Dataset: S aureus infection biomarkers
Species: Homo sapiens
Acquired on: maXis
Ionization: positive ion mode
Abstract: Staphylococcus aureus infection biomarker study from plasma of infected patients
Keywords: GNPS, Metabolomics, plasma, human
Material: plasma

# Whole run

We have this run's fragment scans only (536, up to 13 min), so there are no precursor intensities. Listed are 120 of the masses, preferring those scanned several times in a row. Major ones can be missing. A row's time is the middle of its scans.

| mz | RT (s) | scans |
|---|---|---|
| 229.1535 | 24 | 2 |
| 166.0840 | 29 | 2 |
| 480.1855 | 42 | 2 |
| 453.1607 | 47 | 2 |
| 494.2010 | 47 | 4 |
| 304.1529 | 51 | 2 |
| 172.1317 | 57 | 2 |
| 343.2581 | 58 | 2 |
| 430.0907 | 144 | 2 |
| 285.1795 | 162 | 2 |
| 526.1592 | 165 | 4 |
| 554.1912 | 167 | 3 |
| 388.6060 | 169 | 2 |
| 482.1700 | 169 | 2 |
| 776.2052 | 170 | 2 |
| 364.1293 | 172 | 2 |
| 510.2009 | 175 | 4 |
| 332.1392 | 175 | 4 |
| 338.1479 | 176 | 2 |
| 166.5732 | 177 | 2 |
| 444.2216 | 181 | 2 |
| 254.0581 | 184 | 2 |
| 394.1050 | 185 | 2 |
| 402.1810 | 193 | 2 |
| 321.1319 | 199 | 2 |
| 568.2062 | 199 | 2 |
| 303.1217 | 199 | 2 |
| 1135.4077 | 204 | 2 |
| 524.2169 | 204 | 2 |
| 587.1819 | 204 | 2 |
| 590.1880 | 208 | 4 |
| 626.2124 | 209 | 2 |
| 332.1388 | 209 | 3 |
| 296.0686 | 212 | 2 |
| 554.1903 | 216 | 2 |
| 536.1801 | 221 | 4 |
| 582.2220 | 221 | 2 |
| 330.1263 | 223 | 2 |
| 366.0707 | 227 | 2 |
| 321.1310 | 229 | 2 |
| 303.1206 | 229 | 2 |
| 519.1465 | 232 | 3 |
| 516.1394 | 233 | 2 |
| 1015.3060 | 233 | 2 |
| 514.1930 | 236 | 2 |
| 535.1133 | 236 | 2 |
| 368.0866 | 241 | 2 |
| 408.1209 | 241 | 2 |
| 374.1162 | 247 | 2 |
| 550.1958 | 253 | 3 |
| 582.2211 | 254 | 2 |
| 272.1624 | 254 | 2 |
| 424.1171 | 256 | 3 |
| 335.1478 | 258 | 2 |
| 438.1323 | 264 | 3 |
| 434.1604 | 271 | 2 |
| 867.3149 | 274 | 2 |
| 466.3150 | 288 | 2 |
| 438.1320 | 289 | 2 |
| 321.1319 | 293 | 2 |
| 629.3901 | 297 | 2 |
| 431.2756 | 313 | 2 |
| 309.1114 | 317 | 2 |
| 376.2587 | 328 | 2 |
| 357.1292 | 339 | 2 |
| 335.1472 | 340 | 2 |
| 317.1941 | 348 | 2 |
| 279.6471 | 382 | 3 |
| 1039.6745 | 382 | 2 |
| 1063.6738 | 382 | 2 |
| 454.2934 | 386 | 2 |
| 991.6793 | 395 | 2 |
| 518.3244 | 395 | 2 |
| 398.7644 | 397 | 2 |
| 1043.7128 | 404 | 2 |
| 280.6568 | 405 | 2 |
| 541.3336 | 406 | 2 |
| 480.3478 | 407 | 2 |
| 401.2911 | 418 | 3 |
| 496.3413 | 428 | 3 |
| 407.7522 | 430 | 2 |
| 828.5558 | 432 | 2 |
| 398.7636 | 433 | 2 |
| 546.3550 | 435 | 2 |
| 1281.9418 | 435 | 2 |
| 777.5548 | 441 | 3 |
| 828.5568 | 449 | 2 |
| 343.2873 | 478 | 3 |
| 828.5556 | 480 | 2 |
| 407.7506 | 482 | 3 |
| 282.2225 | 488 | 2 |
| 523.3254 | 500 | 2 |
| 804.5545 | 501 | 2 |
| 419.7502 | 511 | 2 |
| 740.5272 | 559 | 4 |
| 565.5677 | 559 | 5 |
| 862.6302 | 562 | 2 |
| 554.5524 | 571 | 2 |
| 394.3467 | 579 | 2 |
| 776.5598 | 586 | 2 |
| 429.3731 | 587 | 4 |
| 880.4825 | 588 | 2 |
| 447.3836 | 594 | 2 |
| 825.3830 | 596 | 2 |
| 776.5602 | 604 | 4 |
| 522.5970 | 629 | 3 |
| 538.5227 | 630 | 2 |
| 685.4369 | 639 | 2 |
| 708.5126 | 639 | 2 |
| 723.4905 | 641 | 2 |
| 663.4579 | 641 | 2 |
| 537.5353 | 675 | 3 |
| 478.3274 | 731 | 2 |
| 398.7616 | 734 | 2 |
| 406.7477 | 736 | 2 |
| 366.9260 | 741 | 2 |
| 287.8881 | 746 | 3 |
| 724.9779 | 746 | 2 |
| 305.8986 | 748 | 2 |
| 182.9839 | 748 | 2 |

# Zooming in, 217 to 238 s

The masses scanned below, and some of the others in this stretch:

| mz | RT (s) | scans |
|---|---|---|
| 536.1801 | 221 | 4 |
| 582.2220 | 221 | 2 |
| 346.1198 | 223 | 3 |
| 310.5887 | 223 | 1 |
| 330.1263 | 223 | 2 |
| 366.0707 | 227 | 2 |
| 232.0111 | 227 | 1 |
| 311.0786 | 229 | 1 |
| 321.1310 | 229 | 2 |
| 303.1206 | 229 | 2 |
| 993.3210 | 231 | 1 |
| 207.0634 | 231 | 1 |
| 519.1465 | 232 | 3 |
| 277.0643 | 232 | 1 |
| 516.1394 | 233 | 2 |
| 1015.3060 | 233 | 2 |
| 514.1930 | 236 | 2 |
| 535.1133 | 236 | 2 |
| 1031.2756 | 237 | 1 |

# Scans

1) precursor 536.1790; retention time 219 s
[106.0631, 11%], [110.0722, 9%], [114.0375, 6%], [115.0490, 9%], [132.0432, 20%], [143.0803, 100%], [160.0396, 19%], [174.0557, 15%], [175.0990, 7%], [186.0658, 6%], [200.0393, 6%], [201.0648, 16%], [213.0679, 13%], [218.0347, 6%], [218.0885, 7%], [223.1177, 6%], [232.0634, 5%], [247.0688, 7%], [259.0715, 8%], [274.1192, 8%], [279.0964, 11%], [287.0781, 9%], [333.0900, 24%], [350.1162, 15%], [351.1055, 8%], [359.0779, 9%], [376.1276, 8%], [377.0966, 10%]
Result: Likely CCN1CCN(C(=O)NC(C(=O)NC(C(=O)O)C2NC(C(=O)O)C(C)(C)S2)c2ccccc2)C(=O)C1=O or a close isomer (C23H29N5O8S, [M+H]+).
Peaks:
m/z 106.0631 C7H8N+
m/z 114.0375 C5H8NS+
m/z 115.0490 C4H7N2O2+
m/z 132.0432 C8H6NO+
m/z 143.0803 C6H11N2O2+
m/z 160.0396 C9H6NO2+
m/z 175.0990 C6H15N4S+

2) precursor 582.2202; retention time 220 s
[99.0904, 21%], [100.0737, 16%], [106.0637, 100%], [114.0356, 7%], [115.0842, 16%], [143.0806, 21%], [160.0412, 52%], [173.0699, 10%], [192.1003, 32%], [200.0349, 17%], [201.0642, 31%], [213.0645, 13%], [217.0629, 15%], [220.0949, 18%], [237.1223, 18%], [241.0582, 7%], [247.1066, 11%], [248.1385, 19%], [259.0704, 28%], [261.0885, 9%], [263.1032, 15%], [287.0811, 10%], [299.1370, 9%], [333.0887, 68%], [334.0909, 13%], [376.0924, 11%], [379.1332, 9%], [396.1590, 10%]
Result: C25H36N5O9S+; most likely C25H35N5O9S as [M+H]+. No structure assigned.
Candidates for C25H35N5O9S [M+H]+, with the chance of each:
CCOC(=O)C(NC(=O)C(NC(=O)NCCN(CC)C(=O)C(=O)O)c1ccccc1)C1NC(C(=O)O)C(C)(C)S1 (in silico) 15%
none of these 85%
Peaks:
m/z 99.0904 C5H11N2+
m/z 106.0637 C7H8N+
m/z 114.0356 C5H8NS+
m/z 143.0806 C6H11N2O2+
m/z 160.0412 C6H10NO2S+
m/z 173.0699 C10H9N2O+
m/z 192.1003 C11H14NO2+
m/z 220.0949 C12H14NO3+
m/z 237.1223 C12H17N2O3+

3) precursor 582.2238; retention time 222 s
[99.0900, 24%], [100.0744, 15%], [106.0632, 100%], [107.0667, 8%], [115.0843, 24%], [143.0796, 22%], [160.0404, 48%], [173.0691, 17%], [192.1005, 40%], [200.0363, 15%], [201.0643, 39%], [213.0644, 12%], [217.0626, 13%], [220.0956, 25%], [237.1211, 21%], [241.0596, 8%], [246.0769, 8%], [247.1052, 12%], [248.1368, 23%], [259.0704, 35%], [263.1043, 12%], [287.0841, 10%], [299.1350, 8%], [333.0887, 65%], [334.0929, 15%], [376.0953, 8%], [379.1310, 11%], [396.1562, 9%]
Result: C25H36N5O9S+; most likely C25H35N5O9S as [M+H]+. No structure assigned.
Candidates for C25H35N5O9S [M+H]+, with the chance of each:
CCOC(=O)C(NC(=O)C(NC(=O)NCCN(CC)C(=O)C(=O)O)c1ccccc1)C1NC(C(=O)O)C(C)(C)S1 (in silico) 15%
none of these 85%
Peaks:
m/z 99.0900 C5H11N2+
m/z 100.0744 C5H10NO+
m/z 106.0632 C7H8N+
m/z 143.0796 C6H11N2O2+
m/z 173.0691 C10H9N2O+
m/z 192.1005 C11H14NO2+
m/z 200.0363 C8H10NO3S+
m/z 220.0956 C12H14NO3+
m/z 237.1211 C12H17N2O3+
m/z 247.1052 C13H15N2O3+
m/z 248.1368 C13H18N3O2+

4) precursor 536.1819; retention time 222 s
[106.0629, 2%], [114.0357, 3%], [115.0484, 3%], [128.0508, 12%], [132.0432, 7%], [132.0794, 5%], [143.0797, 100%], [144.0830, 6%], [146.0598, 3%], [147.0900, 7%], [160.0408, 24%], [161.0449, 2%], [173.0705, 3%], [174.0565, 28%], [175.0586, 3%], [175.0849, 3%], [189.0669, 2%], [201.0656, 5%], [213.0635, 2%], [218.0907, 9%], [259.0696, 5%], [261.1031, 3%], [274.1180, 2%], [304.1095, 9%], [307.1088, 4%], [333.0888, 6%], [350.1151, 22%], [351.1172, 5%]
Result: Tentatively CCN1CCN(C(=O)NC(C(=O)NC(C(=O)O)C2NC(C(=O)O)C(C)(C)S2)c2ccccc2)C(=O)C1=O or a related isomer (C23H29N5O8S, [M+H]+).
Peaks:
m/z 128.0508 C6H10NS+
m/z 132.0432 C8H6NO+
m/z 132.0794 C9H10N+
m/z 143.0797 C6H11N2O2+
m/z 147.0900 C9H11N2+
m/z 160.0408 C6H10NO2S+
m/z 174.0565 C7H12NO2S+
m/z 218.0907 C11H12N3O2+

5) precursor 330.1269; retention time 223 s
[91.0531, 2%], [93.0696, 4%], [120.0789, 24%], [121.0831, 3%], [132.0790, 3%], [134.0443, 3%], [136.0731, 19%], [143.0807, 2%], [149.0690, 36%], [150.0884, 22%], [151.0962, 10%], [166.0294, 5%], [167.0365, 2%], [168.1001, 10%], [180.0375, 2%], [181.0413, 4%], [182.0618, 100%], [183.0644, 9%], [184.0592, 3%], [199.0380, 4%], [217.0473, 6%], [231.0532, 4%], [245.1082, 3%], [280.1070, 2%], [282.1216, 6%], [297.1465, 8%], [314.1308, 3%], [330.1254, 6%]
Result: Ufiprazole, COc1ccc2nc(SCc3ncc(C)c(OC)c3C)[nH]c2c1; C17H19N3O2S, [M+H]+. No standard was run.
Candidates for C17H19N3O2S [M+H]+, with the chance of each:
Ufiprazole, COc1ccc2nc(SCc3ncc(C)c(OC)c3C)[nH]c2c1 98%
none of these 2%
Peaks:
m/z 93.0696 C7H9+
m/z 120.0789 C8H10N+
m/z 136.0731 C8H10NO+ (piece *c1ncc(C)c(OC)c1C)
m/z 149.0690 C8H9N2O+ (piece *c1nc2ccc(OC)cc2[nH]1)
m/z 168.1001 C9H14NO2+
m/z 181.0413 C8H9N2OS+ (piece *Sc1nc2ccc(OC)cc2[nH]1)
m/z 182.0618 C9H12NOS+ (piece *SCc1ncc(C)c(OC)c1C)
m/z 282.1216 C16H16N3O2+ (CH4S lost)
m/z 330.1254 C17H20N3O2S+ precursor

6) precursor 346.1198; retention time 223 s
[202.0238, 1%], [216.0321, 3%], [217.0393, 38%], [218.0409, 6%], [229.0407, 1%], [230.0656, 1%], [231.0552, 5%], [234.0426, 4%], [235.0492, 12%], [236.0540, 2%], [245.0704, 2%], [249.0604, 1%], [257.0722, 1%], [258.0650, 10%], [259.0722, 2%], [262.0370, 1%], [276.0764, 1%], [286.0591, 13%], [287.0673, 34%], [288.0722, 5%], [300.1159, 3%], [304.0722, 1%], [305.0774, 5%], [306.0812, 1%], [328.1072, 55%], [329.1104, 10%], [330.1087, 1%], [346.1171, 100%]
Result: [M+H]+ of C17H16FN3O4, probably 3-oxociprofloxacin, O=C1CN(c2cc3c(cc2F)c(=O)c(C(=O)O)cn3C2CC2)CCN1. Likely class: Quinolines and derivatives.
Candidates for C17H16FN3O4 [M+H]+, with the chance of each:
3-oxociprofloxacin, O=C1CN(c2cc3c(cc2F)c(=O)c(C(=O)O)cn3C2CC2)CCN1 71%
none of these 29%
Peaks:
m/z 286.0591 C14H9FN3O3+ (C3H8O lost)
m/z 287.0673 C16H12FO4+ (CH5N3 lost)
m/z 300.1159 C16H15FN3O2+ (CH2O2 lost)
m/z 328.1072 C17H15FN3O3+ (H2O lost)
m/z 346.1171 C17H17FN3O4+ precursor

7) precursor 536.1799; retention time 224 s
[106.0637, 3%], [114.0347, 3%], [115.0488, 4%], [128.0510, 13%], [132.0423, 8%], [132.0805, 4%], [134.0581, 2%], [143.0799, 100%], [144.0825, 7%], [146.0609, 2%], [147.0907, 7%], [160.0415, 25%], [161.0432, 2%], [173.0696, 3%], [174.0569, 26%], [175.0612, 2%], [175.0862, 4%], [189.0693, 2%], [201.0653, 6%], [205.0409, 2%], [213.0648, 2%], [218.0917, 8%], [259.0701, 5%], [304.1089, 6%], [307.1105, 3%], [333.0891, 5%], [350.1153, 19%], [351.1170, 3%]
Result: Tentatively CCN1CCN(C(=O)NC(C(=O)NC(C(=O)O)C2NC(C(=O)O)C(C)(C)S2)c2ccccc2)C(=O)C1=O or a related isomer (C23H29N5O8S, [M+H]+).
Peaks:
m/z 115.0488 C4H7N2O2+
m/z 128.0510 C6H10NS+
m/z 132.0805 C9H10N+
m/z 143.0799 C6H11N2O2+
m/z 147.0907 C9H11N2+
m/z 160.0415 C6H10NO2S+
m/z 174.0569 C7H12NO2S+
m/z 218.0917 C11H12N3O2+

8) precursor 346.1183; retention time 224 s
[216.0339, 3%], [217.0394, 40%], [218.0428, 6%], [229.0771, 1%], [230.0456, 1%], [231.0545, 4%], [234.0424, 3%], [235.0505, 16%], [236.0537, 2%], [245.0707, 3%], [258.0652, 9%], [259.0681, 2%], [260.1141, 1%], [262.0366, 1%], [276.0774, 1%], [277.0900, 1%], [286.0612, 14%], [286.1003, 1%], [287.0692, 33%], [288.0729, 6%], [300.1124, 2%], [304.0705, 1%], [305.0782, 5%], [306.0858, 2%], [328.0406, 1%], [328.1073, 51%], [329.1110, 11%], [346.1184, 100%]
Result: [M+H]+ of C17H16FN3O4, probably 3-oxociprofloxacin, O=C1CN(c2cc3c(cc2F)c(=O)c(C(=O)O)cn3C2CC2)CCN1. Likely class: Quinolines and derivatives.
Candidates for C17H16FN3O4 [M+H]+, with the chance of each:
3-oxociprofloxacin, O=C1CN(c2cc3c(cc2F)c(=O)c(C(=O)O)cn3C2CC2)CCN1 71%
none of these 29%
Peaks:
m/z 286.0612 C14H9FN3O3+ (C3H8O lost)
m/z 287.0692 C16H12FO4+ (CH5N3 lost)
m/z 328.1073 C17H15FN3O3+ (H2O lost)
m/z 346.1184 C17H17FN3O4+ precursor

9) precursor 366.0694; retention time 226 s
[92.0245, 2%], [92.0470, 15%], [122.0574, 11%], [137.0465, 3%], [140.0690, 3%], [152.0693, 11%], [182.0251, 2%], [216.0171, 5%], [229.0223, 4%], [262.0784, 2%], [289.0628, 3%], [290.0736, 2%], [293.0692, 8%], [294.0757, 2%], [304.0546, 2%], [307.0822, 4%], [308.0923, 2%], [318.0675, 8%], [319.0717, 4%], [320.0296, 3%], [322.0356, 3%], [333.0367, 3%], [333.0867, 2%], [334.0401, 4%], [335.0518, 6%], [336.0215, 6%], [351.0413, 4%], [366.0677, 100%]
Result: Ion formula C16H14F2N3O3S+; adduct and structure open. Likely class: Benzimidazoles.
Peaks:
m/z 122.0574 C7H8NO+
m/z 293.0692 C14H11F2N2O3+ (C2H3NS lost)
m/z 294.0757 C15H14F2NOS+ (CN2O2 lost)
m/z 318.0675 C15H10F2N3O3+ (CH4S lost)
m/z 320.0296 C14H8F2N3O2S+ (C2H6O lost)
m/z 322.0356 C15H10F2NO3S+ (CH4N2 lost)
m/z 334.0401 C15H10F2N3O2S+ (CH4O lost)
m/z 336.0215 C14H8F2N3O3S+ (C2H6 lost)
m/z 366.0677 C16H14F2N3O3S+ precursor

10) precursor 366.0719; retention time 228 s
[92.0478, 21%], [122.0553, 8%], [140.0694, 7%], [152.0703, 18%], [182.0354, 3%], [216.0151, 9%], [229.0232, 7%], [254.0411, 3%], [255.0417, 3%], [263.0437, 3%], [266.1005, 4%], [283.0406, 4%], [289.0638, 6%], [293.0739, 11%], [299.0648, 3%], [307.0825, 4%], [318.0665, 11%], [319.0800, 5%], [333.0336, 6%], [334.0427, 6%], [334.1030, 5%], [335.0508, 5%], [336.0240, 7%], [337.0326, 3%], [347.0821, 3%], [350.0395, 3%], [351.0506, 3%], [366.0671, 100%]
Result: Ion formula C16H14F2N3O3S+; adduct and structure open.
Peaks:
m/z 92.0478 C6H6N+
m/z 255.0417 C15H8FO3+
m/z 318.0665 C15H10F2N3O3+ (CH4S lost)
m/z 334.0427 C15H10F2N3O2S+ (CH4O lost)
m/z 336.0240 C14H8F2N3O3S+ (C2H6 lost)
m/z 350.0395 C15H10F2N3O3S+ (CH4 lost)
m/z 366.0671 C16H14F2N3O3S+ precursor

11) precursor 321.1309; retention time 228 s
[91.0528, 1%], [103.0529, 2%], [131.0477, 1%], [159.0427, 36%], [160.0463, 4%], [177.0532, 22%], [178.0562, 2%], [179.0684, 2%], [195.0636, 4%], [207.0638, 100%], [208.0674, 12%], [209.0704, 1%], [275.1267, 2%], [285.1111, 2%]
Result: Likely mycophenolic acid, COc1c(C)c2c(c(O)c1CC=C(C)CCC(=O)O)C(=O)OC2 or a close isomer (C17H20O6, [M+H]+).
Candidates for C17H20O6 [M+H]+, with the chance of each:
mycophenolic acid, COc1c(C)c2c(c(O)c1CC=C(C)CCC(=O)O)C(=O)OC2 41%
none of these 59%
Peaks:
m/z 159.0427 C10H7O2+
m/z 177.0532 C10H9O3+
m/z 195.0636 C10H11O4+
m/z 207.0638 C11H11O4+

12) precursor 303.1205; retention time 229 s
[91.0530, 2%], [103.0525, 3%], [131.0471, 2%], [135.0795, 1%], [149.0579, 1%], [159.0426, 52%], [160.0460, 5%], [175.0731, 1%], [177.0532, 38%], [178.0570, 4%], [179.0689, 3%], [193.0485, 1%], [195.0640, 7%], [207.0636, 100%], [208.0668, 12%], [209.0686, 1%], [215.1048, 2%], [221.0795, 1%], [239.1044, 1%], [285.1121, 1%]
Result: Comes out with scan 11, and the two masses fit one molecule, C17H20O6, as [M+H]+ there and [M+H-H2O]+ here. [M+H-H2O]+ of C17H20O6; best candidate, uncertain: mycophenolic acid, COc1c(C)c2c(c(O)c1CC=C(C)CCC(=O)O)C(=O)OC2.
Candidates for C17H20O6 [M+H-H2O]+, with the chance of each:
mycophenolic acid, COc1c(C)c2c(c(O)c1CC=C(C)CCC(=O)O)C(=O)OC2 55%
COc1c(C)c2c(c(O)c1CC=C(C)CCC(=O)O)CC(=O)O2 3%
none of these 42%
Peaks:
m/z 159.0426 C10H7O2+
m/z 177.0532 C10H9O3+
m/z 195.0640 C10H11O4+
m/z 207.0636 C11H11O4+ (C6H8O lost)

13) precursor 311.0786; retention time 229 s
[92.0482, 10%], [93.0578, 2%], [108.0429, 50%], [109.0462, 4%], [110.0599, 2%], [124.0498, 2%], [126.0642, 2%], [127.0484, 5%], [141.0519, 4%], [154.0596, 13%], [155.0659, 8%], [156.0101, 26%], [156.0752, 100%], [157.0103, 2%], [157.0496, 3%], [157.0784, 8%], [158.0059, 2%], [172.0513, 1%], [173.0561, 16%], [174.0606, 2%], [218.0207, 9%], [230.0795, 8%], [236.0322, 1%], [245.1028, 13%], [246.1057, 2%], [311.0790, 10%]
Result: [M+H]+ of C12H14N4O4S, probably Sulfadimethoxine, COc1cc(NS(=O)(=O)c2ccc(N)cc2)nc(OC)n1.
Candidates for C12H14N4O4S [M+H]+, with the chance of each:
Sulfadimethoxine, COc1cc(NS(=O)(=O)c2ccc(N)cc2)nc(OC)n1 78%
sulphamoprine, COc1cc(OC)nc(NS(=O)(=O)c2ccc(N)cc2)n1 9%
Sulfadoxine, COc1ncnc(NS(=O)(=O)c2ccc(N)cc2)c1OC 5%
none of these 8%
Peaks:
m/z 92.0482 C6H6N+ (piece *c1ccc(N)cc1)
m/z 108.0429 C6H6NO+
m/z 127.0484 C5H7N2O2+
m/z 154.0596 C6H8N3O2+ (piece *Nc1cc(OC)nc(OC)n1)
m/z 156.0101 C6H6NO2S+ (piece *S(=O)(=O)c1ccc(N)cc1)
m/z 156.0752 C6H10N3O2+ (piece *Nc1cc(OC)nc(OC)n1)
m/z 173.0561 C6H9N2O4+
m/z 245.1028 C12H13N4O2+ (H2O2S lost)
m/z 311.0790 C12H15N4O4S+ precursor

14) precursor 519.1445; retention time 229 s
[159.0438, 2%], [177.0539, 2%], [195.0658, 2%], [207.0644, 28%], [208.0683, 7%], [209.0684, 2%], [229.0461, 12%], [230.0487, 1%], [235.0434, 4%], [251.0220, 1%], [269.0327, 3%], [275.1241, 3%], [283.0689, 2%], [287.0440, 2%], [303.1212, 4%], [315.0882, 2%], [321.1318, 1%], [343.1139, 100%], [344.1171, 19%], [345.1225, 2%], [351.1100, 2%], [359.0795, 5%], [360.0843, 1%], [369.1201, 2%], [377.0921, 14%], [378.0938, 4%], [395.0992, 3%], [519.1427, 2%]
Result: Likely mycophenolic acid acyl glucuronide, COc1c(C)c2c(c(O)c1CC=C(C)CCC(=O)OC1OC(C(=O)O)C(O)C(O)C1O)C(=O)OC2 or a close isomer (C23H28O12, [M+Na]+). Likely class: Organooxygen compounds.
Peaks:
m/z 207.0644 C11H11O4+
m/z 343.1139 C17H20NaO6+
m/z 519.1427 C23H28NaO12+ precursor

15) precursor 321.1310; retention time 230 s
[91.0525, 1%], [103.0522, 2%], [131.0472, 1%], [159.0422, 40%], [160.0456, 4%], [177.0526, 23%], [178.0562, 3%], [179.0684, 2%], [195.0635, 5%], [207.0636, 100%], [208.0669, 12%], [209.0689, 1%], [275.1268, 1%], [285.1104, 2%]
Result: Likely mycophenolic acid, COc1c(C)c2c(c(O)c1CC=C(C)CCC(=O)O)C(=O)OC2 or a close isomer (C17H20O6, [M+H]+). Likely class: Isocoumarans.
Candidates for C17H20O6 [M+H]+, with the chance of each:
mycophenolic acid, COc1c(C)c2c(c(O)c1CC=C(C)CCC(=O)O)C(=O)OC2 41%
none of these 59%
Peaks:
m/z 159.0422 C10H7O2+
m/z 177.0526 C10H9O3+
m/z 195.0635 C10H11O4+
m/z 207.0636 C11H11O4+

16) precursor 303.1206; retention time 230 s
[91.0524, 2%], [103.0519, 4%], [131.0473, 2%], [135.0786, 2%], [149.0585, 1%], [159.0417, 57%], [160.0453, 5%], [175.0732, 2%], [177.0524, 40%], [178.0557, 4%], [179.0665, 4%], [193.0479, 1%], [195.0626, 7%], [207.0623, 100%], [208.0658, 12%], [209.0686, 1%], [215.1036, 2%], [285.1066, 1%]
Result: Appears at about the same time as scan 11, and together they fit one molecule, C17H20O6, as [M+H]+ there and [M+H-H2O]+ here. [M+H-H2O]+ of C17H20O6; best candidate, uncertain: mycophenolic acid, COc1c(C)c2c(c(O)c1CC=C(C)CCC(=O)O)C(=O)OC2.
Candidates for C17H20O6 [M+H-H2O]+, with the chance of each:
mycophenolic acid, COc1c(C)c2c(c(O)c1CC=C(C)CCC(=O)O)C(=O)OC2 55%
COc1c(C)c2c(c(O)c1CC=C(C)CCC(=O)O)CC(=O)O2 3%
none of these 42%
Peaks:
m/z 159.0417 C10H7O2+
m/z 177.0524 C10H9O3+
m/z 195.0626 C10H11O4+
m/z 207.0623 C11H11O4+ (C6H8O lost)

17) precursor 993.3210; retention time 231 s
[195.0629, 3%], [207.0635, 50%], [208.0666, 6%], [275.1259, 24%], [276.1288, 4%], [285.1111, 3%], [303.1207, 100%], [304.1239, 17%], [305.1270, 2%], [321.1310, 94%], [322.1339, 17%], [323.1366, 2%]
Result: Tentatively mycophenolic acid acyl glucuronide, COc1c(C)c2c(c(O)c1CC=C(C)CCC(=O)OC1OC(C(=O)O)C(O)C(O)C1O)C(=O)OC2 or a related isomer (C23H28O12, [2M+H]+). This ion alone may not settle the call.
Peaks:
m/z 207.0635 C11H11O4+
m/z 275.1259 C16H19O4+
m/z 303.1207 C17H19O5+
m/z 321.1310 C17H21O6+

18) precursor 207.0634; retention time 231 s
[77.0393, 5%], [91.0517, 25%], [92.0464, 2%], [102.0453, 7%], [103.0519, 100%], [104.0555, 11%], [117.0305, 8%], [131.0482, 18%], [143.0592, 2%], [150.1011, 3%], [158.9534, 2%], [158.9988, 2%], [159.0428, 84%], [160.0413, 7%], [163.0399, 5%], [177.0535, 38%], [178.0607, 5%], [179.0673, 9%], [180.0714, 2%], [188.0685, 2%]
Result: Ion formula C11H11O4+; adduct and structure open.
Peaks:
m/z 77.0393 C6H5+
m/z 103.0519 C8H7+
m/z 131.0482 C9H7O+ (C2H4O3 lost)
m/z 159.0428 C10H7O2+ (CH4O2 lost)
m/z 177.0535 C10H9O3+ (CH2O lost)
m/z 179.0673 C10H11O3+ (CO lost)

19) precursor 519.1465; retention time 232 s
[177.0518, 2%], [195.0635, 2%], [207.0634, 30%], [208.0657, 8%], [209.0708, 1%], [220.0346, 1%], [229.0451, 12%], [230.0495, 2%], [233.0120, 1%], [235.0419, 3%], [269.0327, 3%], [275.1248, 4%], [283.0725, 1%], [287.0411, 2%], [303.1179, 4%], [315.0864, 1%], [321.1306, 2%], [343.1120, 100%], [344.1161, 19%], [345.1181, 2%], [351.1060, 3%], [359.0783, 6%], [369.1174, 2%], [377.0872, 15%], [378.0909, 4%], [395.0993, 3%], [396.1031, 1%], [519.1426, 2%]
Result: Likely mycophenolic acid acyl glucuronide, COc1c(C)c2c(c(O)c1CC=C(C)CCC(=O)OC1OC(C(=O)O)C(O)C(O)C1O)C(=O)OC2 or a close isomer (C23H28O12, [M+Na]+). Likely class: Organooxygen compounds.
Peaks:
m/z 229.0451 C11H10NaO4+
m/z 343.1120 C17H20NaO6+
m/z 377.0872 C18H17O9+
m/z 519.1426 C23H28NaO12+ precursor

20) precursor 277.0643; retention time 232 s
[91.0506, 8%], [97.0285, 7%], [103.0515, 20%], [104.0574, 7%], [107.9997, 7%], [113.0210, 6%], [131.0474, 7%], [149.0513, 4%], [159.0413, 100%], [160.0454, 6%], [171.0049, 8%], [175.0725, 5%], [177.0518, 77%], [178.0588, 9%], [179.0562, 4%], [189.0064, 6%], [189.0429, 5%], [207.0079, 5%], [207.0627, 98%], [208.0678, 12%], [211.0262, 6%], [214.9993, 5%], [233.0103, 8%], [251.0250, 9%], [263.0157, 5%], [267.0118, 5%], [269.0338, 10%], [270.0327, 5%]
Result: Reads as metal adduct ion.

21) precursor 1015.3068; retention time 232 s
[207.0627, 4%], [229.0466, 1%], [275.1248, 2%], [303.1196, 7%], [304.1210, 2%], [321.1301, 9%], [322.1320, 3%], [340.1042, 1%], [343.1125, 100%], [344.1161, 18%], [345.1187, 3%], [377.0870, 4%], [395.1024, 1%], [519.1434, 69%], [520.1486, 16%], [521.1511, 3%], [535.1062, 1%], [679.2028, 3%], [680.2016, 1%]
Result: Appears at about the same time as scan 14, and the two masses fit one molecule, C23H28O12, as [M+Na]+ there and [2M+Na]+ here. So this ion is probably C46H56NaO24+.

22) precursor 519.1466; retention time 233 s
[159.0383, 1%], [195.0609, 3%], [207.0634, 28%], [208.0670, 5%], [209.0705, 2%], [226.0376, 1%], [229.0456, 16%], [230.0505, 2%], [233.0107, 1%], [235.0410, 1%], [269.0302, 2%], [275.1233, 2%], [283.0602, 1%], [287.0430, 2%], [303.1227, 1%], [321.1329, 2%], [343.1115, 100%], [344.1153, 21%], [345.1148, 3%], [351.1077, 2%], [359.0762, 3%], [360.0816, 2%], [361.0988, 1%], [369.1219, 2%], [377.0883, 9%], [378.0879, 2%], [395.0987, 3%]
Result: Likely mycophenolic acid acyl glucuronide, COc1c(C)c2c(c(O)c1CC=C(C)CCC(=O)OC1OC(C(=O)O)C(O)C(O)C1O)C(=O)OC2 or a close isomer (C23H28O12, [M+Na]+). Likely class: Organooxygen compounds.
Peaks:
m/z 343.1115 C17H20NaO6+
m/z 377.0883 C18H17O9+

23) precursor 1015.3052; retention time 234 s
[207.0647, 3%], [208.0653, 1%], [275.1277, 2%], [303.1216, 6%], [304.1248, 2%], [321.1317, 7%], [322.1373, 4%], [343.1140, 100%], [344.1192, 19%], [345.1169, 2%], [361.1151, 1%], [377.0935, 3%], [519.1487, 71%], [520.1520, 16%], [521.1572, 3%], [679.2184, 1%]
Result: Comes out with scan 14, and together they fit one molecule, C23H28O12, as [M+Na]+ there and [2M+Na]+ here. That would make the ion C46H56NaO24+.

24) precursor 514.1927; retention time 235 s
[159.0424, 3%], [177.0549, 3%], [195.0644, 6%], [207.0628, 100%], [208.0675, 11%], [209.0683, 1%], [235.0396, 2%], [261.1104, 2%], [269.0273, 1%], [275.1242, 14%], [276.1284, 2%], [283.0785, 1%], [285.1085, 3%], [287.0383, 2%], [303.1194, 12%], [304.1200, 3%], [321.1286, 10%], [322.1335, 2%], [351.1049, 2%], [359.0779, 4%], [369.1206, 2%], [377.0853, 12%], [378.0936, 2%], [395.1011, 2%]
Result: Appears at about the same time as scan 14, and together they fit one molecule, C23H28O12, as [M+Na]+ there and [M+NH4]+ here. Tentatively mycophenolic acid acyl glucuronide, COc1c(C)c2c(c(O)c1CC=C(C)CCC(=O)OC1OC(C(=O)O)C(O)C(O)C1O)C(=O)OC2 or a related isomer (C23H28O12, [M+NH4]+). Likely class: Organooxygen compounds.
Peaks:
m/z 195.0644 C10H11O4+
m/z 207.0628 C11H11O4+
m/z 275.1242 C16H19O4+
m/z 303.1194 C17H19O5+
m/z 321.1286 C17H21O6+

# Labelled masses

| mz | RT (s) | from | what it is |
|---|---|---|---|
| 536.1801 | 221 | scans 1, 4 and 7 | likely CCN1CCN(C(=O)NC(C(=O)NC(C(=O)O)C2NC(C(=O)O)C(C)(C)S2)c2ccccc2)C(=O)C1=O or an isomer, C23H29N5O8S [M+H]+ |
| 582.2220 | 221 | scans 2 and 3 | probably C25H35N5O9S [M+H]+ |
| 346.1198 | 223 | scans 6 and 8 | likely 3-oxociprofloxacin, C17H16FN3O4 [M+H]+ |
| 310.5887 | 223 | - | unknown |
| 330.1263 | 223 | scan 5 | Ufiprazole, C17H19N3O2S [M+H]+ |
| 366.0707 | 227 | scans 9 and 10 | C16H14F2N3O3S+ |
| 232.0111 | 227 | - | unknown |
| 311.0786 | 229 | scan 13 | likely Sulfadimethoxine, C12H14N4O4S [M+H]+, often an added standard |
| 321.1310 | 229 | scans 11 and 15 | likely mycophenolic acid or an isomer, C17H20O6 [M+H]+ |
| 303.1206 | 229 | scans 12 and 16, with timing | probably [M+H-H2O]+ of the molecule that gives 321.1310 (likely mycophenolic acid or an isomer) |
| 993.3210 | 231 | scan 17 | tentatively mycophenolic acid acyl glucuronide or an isomer, C23H28O12 [2M+H]+ |
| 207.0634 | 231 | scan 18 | C11H11O4+ |
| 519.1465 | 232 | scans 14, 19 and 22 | likely mycophenolic acid acyl glucuronide or an isomer, C23H28O12 [M+Na]+ |
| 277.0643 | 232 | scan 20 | probably a metal adduct ion |
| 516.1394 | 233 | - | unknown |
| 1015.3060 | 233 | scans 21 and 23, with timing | probably [2M+Na]+ of the molecule that gives 519.1465 (likely mycophenolic acid acyl glucuronide or an isomer) |
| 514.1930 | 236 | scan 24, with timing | probably [M+NH4]+ of the molecule that gives 519.1465 (likely mycophenolic acid acyl glucuronide or an isomer) |
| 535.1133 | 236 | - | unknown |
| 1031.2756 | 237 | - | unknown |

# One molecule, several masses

- At 229 s, 2 masses probably come from one molecule, likely mycophenolic acid or an isomer (C17H20O6): 321.1310 [M+H]+ and 303.1206 [M+H-H2O]+.
- At 232 s, 3 masses probably come from one molecule, likely mycophenolic acid acyl glucuronide or an isomer (C23H28O12): 519.1465 [M+Na]+, 514.1930 [M+NH4]+ and 1015.3060 [2M+Na]+.